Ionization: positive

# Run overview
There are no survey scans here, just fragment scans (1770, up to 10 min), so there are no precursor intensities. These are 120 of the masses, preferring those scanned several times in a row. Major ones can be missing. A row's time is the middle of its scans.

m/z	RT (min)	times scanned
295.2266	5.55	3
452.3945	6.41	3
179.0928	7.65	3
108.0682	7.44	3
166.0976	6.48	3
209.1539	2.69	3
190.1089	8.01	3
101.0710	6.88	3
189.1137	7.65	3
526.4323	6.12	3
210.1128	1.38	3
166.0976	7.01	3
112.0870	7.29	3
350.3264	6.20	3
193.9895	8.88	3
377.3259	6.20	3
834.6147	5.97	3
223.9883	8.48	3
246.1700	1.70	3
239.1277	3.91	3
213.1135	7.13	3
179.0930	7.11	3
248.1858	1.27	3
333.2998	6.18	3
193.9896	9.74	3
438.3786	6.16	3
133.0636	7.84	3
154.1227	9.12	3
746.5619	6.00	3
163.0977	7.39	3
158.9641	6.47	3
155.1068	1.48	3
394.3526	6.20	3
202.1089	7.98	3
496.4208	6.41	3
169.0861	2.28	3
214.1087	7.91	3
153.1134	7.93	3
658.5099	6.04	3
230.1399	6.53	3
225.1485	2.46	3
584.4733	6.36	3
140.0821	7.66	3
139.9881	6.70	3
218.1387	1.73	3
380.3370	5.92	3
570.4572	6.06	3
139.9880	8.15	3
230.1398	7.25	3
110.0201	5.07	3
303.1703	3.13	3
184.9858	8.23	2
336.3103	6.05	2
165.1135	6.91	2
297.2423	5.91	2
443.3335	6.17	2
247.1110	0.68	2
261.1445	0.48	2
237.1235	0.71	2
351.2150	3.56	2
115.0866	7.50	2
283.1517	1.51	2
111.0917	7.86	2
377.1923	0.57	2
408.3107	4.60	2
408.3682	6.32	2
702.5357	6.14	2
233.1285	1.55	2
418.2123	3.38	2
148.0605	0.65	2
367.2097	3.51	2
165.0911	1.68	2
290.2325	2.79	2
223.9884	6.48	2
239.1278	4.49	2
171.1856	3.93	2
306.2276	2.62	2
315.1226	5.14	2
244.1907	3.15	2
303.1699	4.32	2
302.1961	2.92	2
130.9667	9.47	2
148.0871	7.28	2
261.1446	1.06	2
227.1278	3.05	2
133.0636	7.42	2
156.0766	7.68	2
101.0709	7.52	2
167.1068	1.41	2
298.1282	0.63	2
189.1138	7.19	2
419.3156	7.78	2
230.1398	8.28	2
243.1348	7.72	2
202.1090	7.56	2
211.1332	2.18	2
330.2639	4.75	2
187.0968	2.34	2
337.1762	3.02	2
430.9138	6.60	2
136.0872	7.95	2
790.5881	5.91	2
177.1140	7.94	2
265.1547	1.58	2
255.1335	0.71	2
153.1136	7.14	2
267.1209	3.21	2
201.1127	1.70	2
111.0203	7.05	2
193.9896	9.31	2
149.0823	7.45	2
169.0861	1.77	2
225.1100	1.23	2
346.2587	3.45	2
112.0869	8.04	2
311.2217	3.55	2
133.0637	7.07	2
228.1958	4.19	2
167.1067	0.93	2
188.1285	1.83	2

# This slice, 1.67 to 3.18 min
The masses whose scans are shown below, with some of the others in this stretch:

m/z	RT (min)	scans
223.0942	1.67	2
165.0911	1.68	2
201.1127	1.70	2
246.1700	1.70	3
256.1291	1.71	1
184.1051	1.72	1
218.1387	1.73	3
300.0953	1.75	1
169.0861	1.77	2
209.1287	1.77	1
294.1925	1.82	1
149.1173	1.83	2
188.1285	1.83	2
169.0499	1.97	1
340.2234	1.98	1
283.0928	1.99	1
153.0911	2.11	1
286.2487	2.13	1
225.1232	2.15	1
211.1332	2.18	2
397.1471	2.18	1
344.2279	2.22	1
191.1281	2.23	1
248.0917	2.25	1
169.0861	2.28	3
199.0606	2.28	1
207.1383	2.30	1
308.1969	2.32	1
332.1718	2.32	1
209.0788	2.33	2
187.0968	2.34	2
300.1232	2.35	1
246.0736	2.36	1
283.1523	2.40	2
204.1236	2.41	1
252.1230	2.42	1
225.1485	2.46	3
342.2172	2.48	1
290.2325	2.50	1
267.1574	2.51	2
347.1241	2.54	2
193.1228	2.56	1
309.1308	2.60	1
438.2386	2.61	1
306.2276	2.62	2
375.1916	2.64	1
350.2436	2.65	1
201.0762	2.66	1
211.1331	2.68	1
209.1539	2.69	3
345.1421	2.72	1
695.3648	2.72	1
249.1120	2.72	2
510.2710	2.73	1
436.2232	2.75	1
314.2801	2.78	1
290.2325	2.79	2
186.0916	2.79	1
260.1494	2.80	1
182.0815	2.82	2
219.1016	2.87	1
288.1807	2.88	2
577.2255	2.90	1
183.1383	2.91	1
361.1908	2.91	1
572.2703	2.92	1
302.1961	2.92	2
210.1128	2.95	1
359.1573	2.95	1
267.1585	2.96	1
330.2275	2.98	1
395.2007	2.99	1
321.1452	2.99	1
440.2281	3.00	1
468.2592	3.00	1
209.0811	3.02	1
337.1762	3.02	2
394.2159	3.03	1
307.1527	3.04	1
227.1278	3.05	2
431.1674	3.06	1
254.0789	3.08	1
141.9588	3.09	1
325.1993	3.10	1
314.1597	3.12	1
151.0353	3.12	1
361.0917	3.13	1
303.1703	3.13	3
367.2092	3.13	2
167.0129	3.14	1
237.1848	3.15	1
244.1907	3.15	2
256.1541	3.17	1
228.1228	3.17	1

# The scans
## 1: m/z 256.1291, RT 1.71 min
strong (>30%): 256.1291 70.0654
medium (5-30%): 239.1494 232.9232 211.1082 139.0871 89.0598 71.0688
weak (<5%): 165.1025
Ion formula C11H18N3O4+; adduct and structure open. (p = 0.90).
Peak formulas, by exact mass: 70.0654 = C4H8N+; 89.0598 = C4H9O2+; 139.0871 = C7H11N2O+; 165.1025 = C9H13N2O+; 211.1082 = C10H15N2O3+; 256.1291 = precursor

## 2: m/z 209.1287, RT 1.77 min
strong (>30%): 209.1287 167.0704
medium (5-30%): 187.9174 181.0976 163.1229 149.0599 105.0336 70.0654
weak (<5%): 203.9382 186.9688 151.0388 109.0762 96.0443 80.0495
Tentative composition C11H17N2O2+. (p = 0.61).
Peak formulas, by exact mass: 70.0654 = C4H8N+; 80.0495 = C5H6N+; 96.0443 = C5H6NO+; 105.0336 = C7H5O+; 109.0762 = C6H9N2+; 149.0599 = C9H9O2+; 163.1229 = C10H15N2+; 181.0976 = C9H13N2O2+; 209.1287 = precursor

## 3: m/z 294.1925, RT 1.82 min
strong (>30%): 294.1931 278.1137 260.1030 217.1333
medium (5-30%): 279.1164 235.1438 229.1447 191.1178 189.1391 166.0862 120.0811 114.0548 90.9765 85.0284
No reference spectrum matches. No formula scored well. By mass alone: 120.0811 C8H10N+, 85.0284 C4H5O2+. Often a marker: 120.0811 (phenylalanine immonium); isomers are possible.

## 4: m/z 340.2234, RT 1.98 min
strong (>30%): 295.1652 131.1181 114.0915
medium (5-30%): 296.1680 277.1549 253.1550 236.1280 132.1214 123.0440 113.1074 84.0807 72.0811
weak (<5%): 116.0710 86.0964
Ion C17H30N3O4+, likely [M+NH4]+ of C17H26N2O4; structure open. (p = 0.94).
Peak formulas, by exact mass: 72.0811 = C4H10N+; 84.0807 = C5H10N+; 86.0964 = C5H12N+; 113.1074 = C6H13N2+; 114.0915 = C6H12NO+; 116.0710 = C5H10NO2+; 123.0440 = C7H7O2+; 131.1181 = C6H15N2O+; 236.1280 = C13H18NO3+; 253.1550 = C13H21N2O3+; 277.1549 = C15H21N2O3+; 295.1652 = C15H23N2O4+

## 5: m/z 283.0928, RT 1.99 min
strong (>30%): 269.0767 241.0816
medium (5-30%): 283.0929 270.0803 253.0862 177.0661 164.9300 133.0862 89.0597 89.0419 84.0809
Tentative composition C12H15N2O6+. (p = 0.57).
Peak formulas, by exact mass: 84.0809 = C5H10N+; 89.0597 = C4H9O2+; 177.0661 = C9H9N2O2+; 241.0816 = C10H13N2O5+; 269.0767 = C11H13N2O6+; 283.0929 = precursor

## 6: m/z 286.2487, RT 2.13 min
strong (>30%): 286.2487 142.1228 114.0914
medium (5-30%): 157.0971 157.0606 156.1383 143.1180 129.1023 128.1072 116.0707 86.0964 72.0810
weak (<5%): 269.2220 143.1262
Ion formula C15H32N3O2+; adduct and structure open. (p = 0.96).
Peak formulas, by exact mass: 72.0810 = C4H10N+; 86.0964 = C5H12N+; 114.0914 = C6H12NO+; 116.0707 = C5H10NO2+; 128.1072 = C7H14NO+; 129.1023 = C6H13N2O+; 142.1228 = C8H16NO+; 143.1180 = C7H15N2O+; 156.1383 = C9H18NO+; 157.0971 = C7H13N2O2+; 269.2220 = C15H29N2O2+; 286.2487 = precursor

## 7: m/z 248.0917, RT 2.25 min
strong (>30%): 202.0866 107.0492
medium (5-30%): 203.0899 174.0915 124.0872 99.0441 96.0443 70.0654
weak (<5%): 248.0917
Tentative composition C13H14NO4+. (p = 0.78).
Peak formulas, by exact mass: 70.0654 = C4H8N+; 96.0443 = C5H6NO+; 99.0441 = C5H7O2+; 107.0492 = C7H7O+; 174.0915 = C11H12NO+; 202.0866 = C12H12NO2+; 248.0917 = precursor

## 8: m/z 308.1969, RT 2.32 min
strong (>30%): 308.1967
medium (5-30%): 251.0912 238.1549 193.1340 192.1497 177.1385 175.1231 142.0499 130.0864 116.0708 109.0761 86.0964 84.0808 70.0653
Tentative composition C16H26N3O3+. Another ion of the same compound would help confirm this. (p = 0.67).
Peak formulas, by exact mass: 70.0653 = C4H8N+; 84.0808 = C5H10N+; 86.0964 = C5H12N+; 109.0761 = C6H9N2+; 116.0708 = C5H10NO2+; 130.0864 = C6H12NO2+; 142.0499 = C6H8NO3+; 175.1231 = C11H15N2+; 177.1385 = C11H17N2+; 192.1497 = C11H18N3+; 193.1340 = C11H17N2O+; 238.1549 = C12H20N3O2+; 308.1967 = precursor

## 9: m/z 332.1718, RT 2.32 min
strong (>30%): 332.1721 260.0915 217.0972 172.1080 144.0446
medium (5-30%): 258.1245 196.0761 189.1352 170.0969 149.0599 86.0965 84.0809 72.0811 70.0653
Ion C16H22N5O3+, likely [M+H]+ of C16H21N5O3; structure open. (p = 0.81).
Candidates for C16H21N5O3 [M+H]+, with the chance of each: 11% CN(CCCC(NC(=O)c1c[nH]c2ccccc12)C(=O)O)C(=N)N (in silico); 3% N=C(N)NCCCCC(NC(=O)c1c[nH]c2ccccc12)C(=O)O (in silico); 86% something else
Peak formulas, by exact mass: 70.0653 = C4H8N+; 72.0811 = C4H10N+; 84.0809 = C5H10N+; 86.0965 = C5H12N+; 144.0446 = C9H6NO+; 149.0599 = C9H9O2+; 170.0969 = C12H12N+; 172.1080 = C7H14N3O2+; 189.1352 = C7H17N4O2+; 196.0761 = C13H10NO+; 217.0972 = C12H13N2O2+; 258.1245 = C14H16N3O2+; 260.0915 = C12H12N4O3+•; 332.1721 = precursor

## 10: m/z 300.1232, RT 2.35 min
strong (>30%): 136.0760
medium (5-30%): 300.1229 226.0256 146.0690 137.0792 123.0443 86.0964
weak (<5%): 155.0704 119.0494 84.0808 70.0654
Ion formula C17H18NO4+; adduct and structure open. (p = 0.97).
Peak formulas, by exact mass: 70.0654 = C4H8N+; 84.0808 = C5H10N+; 86.0964 = C5H12N+; 119.0494 = C8H7O+; 123.0443 = C7H7O2+; 136.0760 = C8H10NO+; 155.0704 = C8H11O3+; 300.1229 = precursor

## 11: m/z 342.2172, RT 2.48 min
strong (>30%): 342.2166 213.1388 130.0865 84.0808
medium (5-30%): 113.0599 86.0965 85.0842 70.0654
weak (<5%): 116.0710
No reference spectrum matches. Candidate ion formulas, none certain: C20H28N3O2+ 0.55. The first would be C20H27N3O2 as [M+H]+. Assuming C20H28N3O2+: assigned ions: 213.1388 C14H17N2+, 130.0865 C6H12NO2+, 116.0710 C5H10NO2+, 113.0599 C6H9O2+, 86.0965 C5H12N+, 84.0808 C5H10N+, 70.0654 C4H8N+.

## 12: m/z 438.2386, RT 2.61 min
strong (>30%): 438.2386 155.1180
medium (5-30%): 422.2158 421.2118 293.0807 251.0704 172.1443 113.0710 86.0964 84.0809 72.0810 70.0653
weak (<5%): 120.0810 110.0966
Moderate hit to Lunarine, O=C1CCC23C=CC(O)=NCCCCNCCCN=C(O)C=Cc4ccc(c2c4)OC3C1; C25H31N3O4 as [M+H]+. The formula is firmer than the structure.
Peak formulas, by exact mass: 70.0653 = C4H8N+; 72.0810 = C4H10N+; 84.0809 = C5H10N+; 110.0966 = C7H12N+; 113.0710 = C5H9N2O+; 155.1180 = C8H15N2O+; 172.1443 = C8H18N3O+; 251.0704 = C16H11O3+; 293.0807 = C18H13O4+; 421.2118 = C25H29N2O4+; 438.2386 = precursor

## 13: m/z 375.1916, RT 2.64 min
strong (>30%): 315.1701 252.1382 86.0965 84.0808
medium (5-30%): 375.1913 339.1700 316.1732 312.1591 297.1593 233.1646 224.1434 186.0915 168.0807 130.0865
Ion C20H27N2O5+, likely [M+H]+ of C20H26N2O5; structure open. (p = 0.93).
Peak formulas, by exact mass: 84.0808 = C5H10N+; 86.0965 = C5H12N+; 130.0865 = C6H12NO2+; 168.0807 = C12H10N+; 186.0915 = C12H12NO+; 224.1434 = C16H18N+; 233.1646 = C14H21N2O+; 252.1382 = C17H18NO+; 297.1593 = C18H21N2O2+; 312.1591 = C19H22NO3+; 315.1701 = C18H23N2O3+; 339.1700 = C20H23N2O3+; 375.1913 = precursor

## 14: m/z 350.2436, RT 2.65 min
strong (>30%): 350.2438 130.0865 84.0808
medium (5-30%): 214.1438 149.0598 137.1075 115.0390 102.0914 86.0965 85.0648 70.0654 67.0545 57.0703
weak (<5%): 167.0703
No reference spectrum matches. Candidate ion formulas, none certain: C19H32N3O3+ 0.72. The first would be C19H31N3O3 as [M+H]+. Assuming C19H32N3O3+: peaks explained: 214.1438 C11H20NO3+, 167.0703 C9H11O3+, 149.0598 C9H9O2+, 137.1075 C8H13N2+, 130.0865 C6H12NO2+, 115.0390 C5H7O3+, 102.0914 C5H12NO+, 86.0965 C5H12N+, 85.0648 C5H9O+, 84.0808 C5H10N+, 70.0654 C4H8N+, 67.0545 C5H7+, 57.0703 C4H9+.

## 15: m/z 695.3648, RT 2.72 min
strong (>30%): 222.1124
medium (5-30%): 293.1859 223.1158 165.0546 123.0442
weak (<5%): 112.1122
Ion formula C37H51N4O9+; adduct and structure open. (p = 0.99). Class: Phenols.
Peak formulas, by exact mass: 112.1122 = C7H14N+; 123.0442 = C7H7O2+; 165.0546 = C9H9O3+; 222.1124 = C12H16NO3+; 293.1859 = C16H25N2O3+

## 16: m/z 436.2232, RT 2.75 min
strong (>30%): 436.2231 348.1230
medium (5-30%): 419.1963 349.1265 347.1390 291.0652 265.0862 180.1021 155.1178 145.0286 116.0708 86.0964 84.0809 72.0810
Ion C25H30N3O4+, likely [M+H]+ of C25H29N3O4; structure open. (p = 0.85).
Candidates for C25H29N3O4 [M+H]+, with the chance of each: 22% Cadabicine, O=C1C=Cc2ccc(O)c(c2)Oc2ccc(cc2)C=CC(=O)NCCCNCCCCN1; 6% O=C1C=Cc2ccc(cc2)Oc2cc(ccc2O)C=CC(=O)NCCCNCCCCN1 (in silico); 72% something else
Peak formulas, by exact mass: 72.0810 = C4H10N+; 84.0809 = C5H10N+; 86.0964 = C5H12N+; 116.0708 = C5H10NO2+; 145.0286 = C9H5O2+; 155.1178 = C8H15N2O+; 180.1021 = C10H14NO2+; 265.0862 = C17H13O3+; 291.0652 = C18H11O4+; 347.1390 = C21H19N2O3+; 348.1230 = C21H18NO4+; 419.1963 = C25H27N2O4+; 436.2231 = precursor

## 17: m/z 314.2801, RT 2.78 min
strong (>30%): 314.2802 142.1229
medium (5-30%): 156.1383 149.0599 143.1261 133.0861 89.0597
Ion C17H36N3O2+, likely [M+H]+ of C17H35N3O2; structure open. (p = 0.87).
Peak formulas, by exact mass: 142.1229 = C8H16NO+; 149.0599 = C9H9O2+; 156.1383 = C9H18NO+; 314.2802 = precursor

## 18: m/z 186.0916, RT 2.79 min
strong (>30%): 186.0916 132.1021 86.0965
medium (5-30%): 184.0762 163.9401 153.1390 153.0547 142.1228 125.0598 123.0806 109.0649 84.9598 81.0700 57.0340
Ion formula C12H12NO+; adduct and structure open. May be an in-source fragment.

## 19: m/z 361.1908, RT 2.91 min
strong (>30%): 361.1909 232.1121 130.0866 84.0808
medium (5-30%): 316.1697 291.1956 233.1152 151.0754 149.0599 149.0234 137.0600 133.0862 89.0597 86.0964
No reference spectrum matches. Candidate ion formulas, none certain: C23H25N2O2+ 0.42; C15H29N4O4S+ 0.16. Neutral losses: CH3NO to 316.1697. By mass alone: 133.0862 C6H13O3+, 130.0866 C6H12NO2+, 89.0597 C4H9O2+, 86.0964 C5H12N+, 84.0808 C5H10N+. Often a marker: 89.0597 (polyethylene glycol unit), 84.0808 (lysine or pipecolate immonium); isomers are possible.

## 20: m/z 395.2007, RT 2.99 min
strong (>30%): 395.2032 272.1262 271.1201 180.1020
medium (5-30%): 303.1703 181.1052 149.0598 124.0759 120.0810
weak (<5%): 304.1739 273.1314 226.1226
Tentative composition C19H28N3O6+. What was isolated is the M+1 isotope of that ion. (p = 0.57)

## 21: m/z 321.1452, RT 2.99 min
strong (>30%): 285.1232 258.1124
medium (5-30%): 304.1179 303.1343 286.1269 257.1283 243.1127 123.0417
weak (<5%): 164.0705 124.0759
Ion C16H21N2O5+, likely [M+H]+ of C16H20N2O5; structure open. (p = 0.88).
Peak formulas, by exact mass: 124.0759 = C7H10NO+; 164.0705 = C9H10NO2+; 243.1127 = C14H15N2O2+; 257.1283 = C15H17N2O2+; 258.1124 = C15H16NO3+; 285.1232 = C16H17N2O3+; 303.1343 = C16H19N2O4+; 304.1179 = C16H18NO5+

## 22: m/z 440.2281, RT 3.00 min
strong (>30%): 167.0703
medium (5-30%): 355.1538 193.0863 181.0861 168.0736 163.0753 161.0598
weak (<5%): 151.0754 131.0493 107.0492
[M+NH4]+ of C22H30O8; best candidate, uncertain: 5,5'-Dimethoxysecoisolariciresinol, COc1cc(CC(CO)C(CO)Cc2cc(OC)c(O)c(OC)c2)cc(OC)c1O. (p = 0.54).
Candidates for C22H30O8 [M+NH4]+, with the chance of each: 54% 5,5'-Dimethoxysecoisolariciresinol, COc1cc(CC(CO)C(CO)Cc2cc(OC)c(O)c(OC)c2)cc(OC)c1O; 46% something else
Peak formulas, by exact mass: 107.0492 = C7H7O+; 131.0493 = C9H7O+; 151.0754 = C9H11O2+; 161.0598 = C10H9O2+; 163.0753 = C10H11O2+; 167.0703 = C9H11O3+; 181.0861 = C10H13O3+; 193.0863 = C11H13O3+; 355.1538 = C21H23O5+

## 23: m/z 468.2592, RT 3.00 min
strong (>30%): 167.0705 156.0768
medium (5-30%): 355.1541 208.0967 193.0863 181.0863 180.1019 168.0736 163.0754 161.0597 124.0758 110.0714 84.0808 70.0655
Tentative composition C24H38NO8+. This scan alone may not settle the call. (p = 0.85).
Peak formulas, by exact mass: 161.0597 = C10H9O2+; 163.0754 = C10H11O2+; 167.0705 = C9H11O3+; 180.1019 = C10H14NO2+; 181.0863 = C10H13O3+; 193.0863 = C11H13O3+; 208.0967 = C11H14NO3+; 355.1541 = C21H23O5+

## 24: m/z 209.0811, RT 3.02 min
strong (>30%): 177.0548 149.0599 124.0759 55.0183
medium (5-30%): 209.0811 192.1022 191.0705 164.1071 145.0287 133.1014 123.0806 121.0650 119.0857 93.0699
Ion formula C11H13O4+; adduct and structure open. (p = 1.00).
Peak formulas, by exact mass: 55.0183 = C3H3O+; 93.0699 = C7H9+; 119.0857 = C9H11+; 121.0650 = C8H9O+; 123.0806 = C8H11O+; 145.0287 = C9H5O2+; 149.0599 = C9H9O2+; 177.0548 = C10H9O3+; 191.0705 = C11H11O3+; 209.0811 = precursor

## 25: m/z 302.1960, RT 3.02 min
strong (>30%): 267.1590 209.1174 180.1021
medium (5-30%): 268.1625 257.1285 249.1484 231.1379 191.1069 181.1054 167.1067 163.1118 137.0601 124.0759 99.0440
Ion formula C15H28NO5+; adduct and structure open. (p = 0.99).
Peak formulas, by exact mass: 99.0440 = C5H7O2+; 137.0601 = C8H9O2+; 163.1118 = C11H15O+; 167.1067 = C10H15O2+; 191.1069 = C12H15O2+; 209.1174 = C12H17O3+; 231.1379 = C15H19O2+; 249.1484 = C15H21O3+; 267.1590 = C15H23O4+

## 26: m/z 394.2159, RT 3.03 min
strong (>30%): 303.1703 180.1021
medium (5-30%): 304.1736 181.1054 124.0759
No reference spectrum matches. Candidate ion formulas, none certain: C20H32N3O3S+ 0.77. The first would be C20H31N3O3S as [M+H]+. Assuming C20H32N3O3S+: assigned ions: 303.1703 C17H23N2O3+, 180.1021 C10H14NO2+, 124.0759 C7H10NO+.

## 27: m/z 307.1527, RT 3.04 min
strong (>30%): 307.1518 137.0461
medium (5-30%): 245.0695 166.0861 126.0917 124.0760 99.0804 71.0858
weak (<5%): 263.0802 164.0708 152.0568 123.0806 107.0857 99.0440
Tentative composition C15H24NaO5+.

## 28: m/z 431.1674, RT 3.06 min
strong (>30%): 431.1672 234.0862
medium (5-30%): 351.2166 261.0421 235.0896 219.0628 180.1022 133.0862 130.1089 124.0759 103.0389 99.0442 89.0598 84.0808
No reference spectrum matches. No formula scored well. By mass alone: 133.0862 C6H13O3+, 124.0759 C7H10NO+, 103.0389 C4H7O3+, 99.0442 C5H7O2+, 89.0598 C4H9O2+, 84.0808 C5H10N+. Often a marker: 89.0598 (polyethylene glycol unit); isomers are possible.

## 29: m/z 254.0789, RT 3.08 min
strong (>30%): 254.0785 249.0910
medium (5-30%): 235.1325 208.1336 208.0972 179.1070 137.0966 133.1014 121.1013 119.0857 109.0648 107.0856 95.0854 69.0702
Tentative composition C13H13NNaO3+. Another ion of the same compound would help confirm this.

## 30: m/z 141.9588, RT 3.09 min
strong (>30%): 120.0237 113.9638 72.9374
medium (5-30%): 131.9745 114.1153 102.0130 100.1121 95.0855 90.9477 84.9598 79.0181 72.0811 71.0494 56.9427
Probably not a sample metabolite as such: iron adduct ion, FeC3H4NO2+. (p = 0.97)

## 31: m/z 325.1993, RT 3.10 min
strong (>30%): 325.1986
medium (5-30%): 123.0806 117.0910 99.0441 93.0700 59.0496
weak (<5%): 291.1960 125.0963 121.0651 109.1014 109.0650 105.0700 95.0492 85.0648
Tentative composition C16H30NaO5+. Another ion of the same compound would help confirm this. (p = 0.63).
Peak formulas, by exact mass: 59.0496 = C3H7O+; 85.0648 = C5H9O+; 93.0700 = C7H9+; 95.0492 = C6H7O+; 99.0441 = C5H7O2+; 105.0700 = C8H9+; 109.0650 = C7H9O+; 109.1014 = C8H13+; 117.0910 = C6H13O2+; 121.0651 = C8H9O+; 123.0806 = C8H11O+; 125.0963 = C8H13O+; 325.1986 = precursor

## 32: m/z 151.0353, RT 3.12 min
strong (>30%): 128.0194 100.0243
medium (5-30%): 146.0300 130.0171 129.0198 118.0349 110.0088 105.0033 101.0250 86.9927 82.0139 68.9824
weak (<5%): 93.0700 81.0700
Probably not a sample metabolite as such: magnesium adduct ion, MgC5H7N2O2+. (p = 0.79)

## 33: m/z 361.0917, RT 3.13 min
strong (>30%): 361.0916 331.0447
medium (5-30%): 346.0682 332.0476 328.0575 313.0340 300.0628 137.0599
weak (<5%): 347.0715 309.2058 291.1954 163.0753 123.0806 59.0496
[M+H]+ of C18H16O8; a weak lead is Sideritoflavone, COc1c(OC)c(O)c2c(=O)cc(-c3ccc(O)c(O)c3)oc2c1OC or something close to it. (p = 0.51).
Candidates for C18H16O8 [M+H]+, with the chance of each: 40% Sideritoflavone, COc1c(OC)c(O)c2c(=O)cc(-c3ccc(O)c(O)c3)oc2c1OC; 3% COc1c(OC)c(OC)c2c(=O)c3cc4c(cc3oc2c1OC)OCO4 (in silico); 57% something else
Peak formulas, by exact mass: 59.0496 = C3H7O+; 123.0806 = C8H11O+; 137.0599 = C8H9O2+; 163.0753 = C10H11O2+; 300.0628 = C16H12O6+•; 313.0340 = C16H9O7+; 328.0575 = C17H12O7+•; 331.0447 = C16H11O8+; 346.0682 = C17H14O8+•; 361.0916 = precursor

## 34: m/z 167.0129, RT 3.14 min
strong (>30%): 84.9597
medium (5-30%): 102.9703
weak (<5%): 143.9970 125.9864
Reads as inorganic or metal-containing ion. (p = 0.80)

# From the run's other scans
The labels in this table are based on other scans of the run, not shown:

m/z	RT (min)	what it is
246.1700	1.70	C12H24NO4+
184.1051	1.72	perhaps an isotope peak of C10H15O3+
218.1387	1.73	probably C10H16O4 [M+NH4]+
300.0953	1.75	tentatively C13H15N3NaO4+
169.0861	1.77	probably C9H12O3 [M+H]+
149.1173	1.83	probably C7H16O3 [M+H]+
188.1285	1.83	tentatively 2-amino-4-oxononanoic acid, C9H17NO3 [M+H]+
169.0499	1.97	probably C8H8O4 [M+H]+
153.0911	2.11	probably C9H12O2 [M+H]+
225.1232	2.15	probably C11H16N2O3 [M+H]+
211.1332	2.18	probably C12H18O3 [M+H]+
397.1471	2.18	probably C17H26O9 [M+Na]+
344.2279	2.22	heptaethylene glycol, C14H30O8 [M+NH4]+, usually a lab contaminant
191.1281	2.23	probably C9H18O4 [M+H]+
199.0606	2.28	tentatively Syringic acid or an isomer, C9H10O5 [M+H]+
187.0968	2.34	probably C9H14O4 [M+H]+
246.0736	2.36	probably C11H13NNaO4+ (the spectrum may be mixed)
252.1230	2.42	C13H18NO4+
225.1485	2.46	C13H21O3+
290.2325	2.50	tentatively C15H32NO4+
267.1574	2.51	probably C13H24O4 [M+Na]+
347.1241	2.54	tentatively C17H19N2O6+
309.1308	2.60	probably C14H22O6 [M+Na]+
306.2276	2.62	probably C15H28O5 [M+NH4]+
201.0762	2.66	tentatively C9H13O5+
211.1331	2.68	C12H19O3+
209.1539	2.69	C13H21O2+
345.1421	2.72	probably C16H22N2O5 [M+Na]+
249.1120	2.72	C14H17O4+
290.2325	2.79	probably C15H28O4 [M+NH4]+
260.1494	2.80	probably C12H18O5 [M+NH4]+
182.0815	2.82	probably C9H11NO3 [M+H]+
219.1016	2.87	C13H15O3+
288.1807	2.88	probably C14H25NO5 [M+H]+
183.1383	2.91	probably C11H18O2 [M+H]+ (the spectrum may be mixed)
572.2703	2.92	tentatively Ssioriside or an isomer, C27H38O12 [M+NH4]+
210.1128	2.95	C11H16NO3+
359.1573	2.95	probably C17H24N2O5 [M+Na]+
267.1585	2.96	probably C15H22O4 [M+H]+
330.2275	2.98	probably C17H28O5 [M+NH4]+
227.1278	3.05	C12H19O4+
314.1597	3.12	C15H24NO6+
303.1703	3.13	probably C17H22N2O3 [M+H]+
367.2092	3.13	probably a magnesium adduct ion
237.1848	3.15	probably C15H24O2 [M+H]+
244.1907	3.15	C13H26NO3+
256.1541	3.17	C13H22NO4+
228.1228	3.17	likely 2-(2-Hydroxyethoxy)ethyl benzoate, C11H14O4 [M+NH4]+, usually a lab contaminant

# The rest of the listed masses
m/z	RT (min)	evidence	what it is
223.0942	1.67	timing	probably [M+Na]+ of the molecule that gives 218.1387 (C10H16O4)
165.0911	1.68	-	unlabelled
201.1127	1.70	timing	probably [M+H]+ of the molecule that gives 218.1387 (C10H16O4)
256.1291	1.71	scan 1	C11H18N3O4+
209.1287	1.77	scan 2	tentatively C11H17N2O2+
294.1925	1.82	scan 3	unlabelled
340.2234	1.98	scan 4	probably C17H26N2O4 [M+NH4]+
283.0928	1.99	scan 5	tentatively C12H15N2O6+
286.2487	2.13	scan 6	C15H32N3O2+
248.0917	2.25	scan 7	tentatively C13H14NO4+
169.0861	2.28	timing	probably [M+H-H2O]+ of the molecule that gives 187.0968 (C9H14O4)
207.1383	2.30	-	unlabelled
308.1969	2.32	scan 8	tentatively C16H26N3O3+
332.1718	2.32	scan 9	probably C16H21N5O3 [M+H]+
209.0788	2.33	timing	probably [M+Na]+ of the molecule that gives 187.0968 (C9H14O4)
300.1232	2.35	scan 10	C17H18NO4+
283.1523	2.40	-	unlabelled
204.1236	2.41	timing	probably [M+NH4]+ of the molecule that gives 187.0968 (C9H14O4)
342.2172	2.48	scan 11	unlabelled
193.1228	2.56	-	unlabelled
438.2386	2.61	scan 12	tentatively Lunarine or an isomer, C25H31N3O4 [M+H]+
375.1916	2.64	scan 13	probably C20H26N2O5 [M+H]+
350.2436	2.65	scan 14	unlabelled
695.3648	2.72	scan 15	C37H51N4O9+
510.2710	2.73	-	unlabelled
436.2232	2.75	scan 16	probably C25H29N3O4 [M+H]+
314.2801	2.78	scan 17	probably C17H35N3O2 [M+H]+
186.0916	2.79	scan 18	probably C12H12NO+
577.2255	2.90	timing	probably [M+Na]+ of the molecule that gives 572.2703 (tentatively Ssioriside or an isomer)
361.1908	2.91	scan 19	unlabelled
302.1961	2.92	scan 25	C15H28NO5+
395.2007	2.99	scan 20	perhaps an isotope peak of C19H28N3O6+
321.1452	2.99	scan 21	probably C16H20N2O5 [M+H]+
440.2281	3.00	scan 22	tentatively 5,5'-Dimethoxysecoisolariciresinol, C22H30O8 [M+NH4]+
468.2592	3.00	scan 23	tentatively C24H38NO8+
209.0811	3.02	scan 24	C11H13O4+
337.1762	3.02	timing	probably [M+H]+ of the molecule that gives 359.1573 (C17H24N2O5)
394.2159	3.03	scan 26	unlabelled
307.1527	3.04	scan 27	tentatively C15H24NaO5+
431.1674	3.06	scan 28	unlabelled
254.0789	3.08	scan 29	tentatively C13H13NNaO3+
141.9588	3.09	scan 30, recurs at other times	probably an iron adduct ion (perhaps background, or a peak's tail)
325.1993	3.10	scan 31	tentatively C16H30NaO5+
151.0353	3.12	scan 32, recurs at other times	probably a magnesium adduct ion (perhaps background, or a peak's tail)
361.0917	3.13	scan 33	tentatively Sideritoflavone or an isomer, C18H16O8 [M+H]+
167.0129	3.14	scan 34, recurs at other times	probably an inorganic or metal-containing ion (perhaps background, or a peak's tail)

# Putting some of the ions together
- At 1.73 min, 3 masses probably come from one molecule, C10H16O4: 218.1387 [M+NH4]+, 201.1127 [M+H]+ and 223.0942 [M+Na]+.
- At 2.34 min, 4 masses probably come from one molecule, C9H14O4: 187.0968 [M+H]+, 209.0788 [M+Na]+, 204.1236 [M+NH4]+ and 169.0861 [M+H-H2O]+.
- At 2.92 min, 2 masses probably come from one molecule, tentatively Ssioriside or an isomer (C27H38O12): 572.2703 [M+NH4]+ and 577.2255 [M+Na]+.
- At 2.95 min, 2 masses probably come from one molecule, C17H24N2O5: 359.1573 [M+Na]+ and 337.1762 [M+H]+.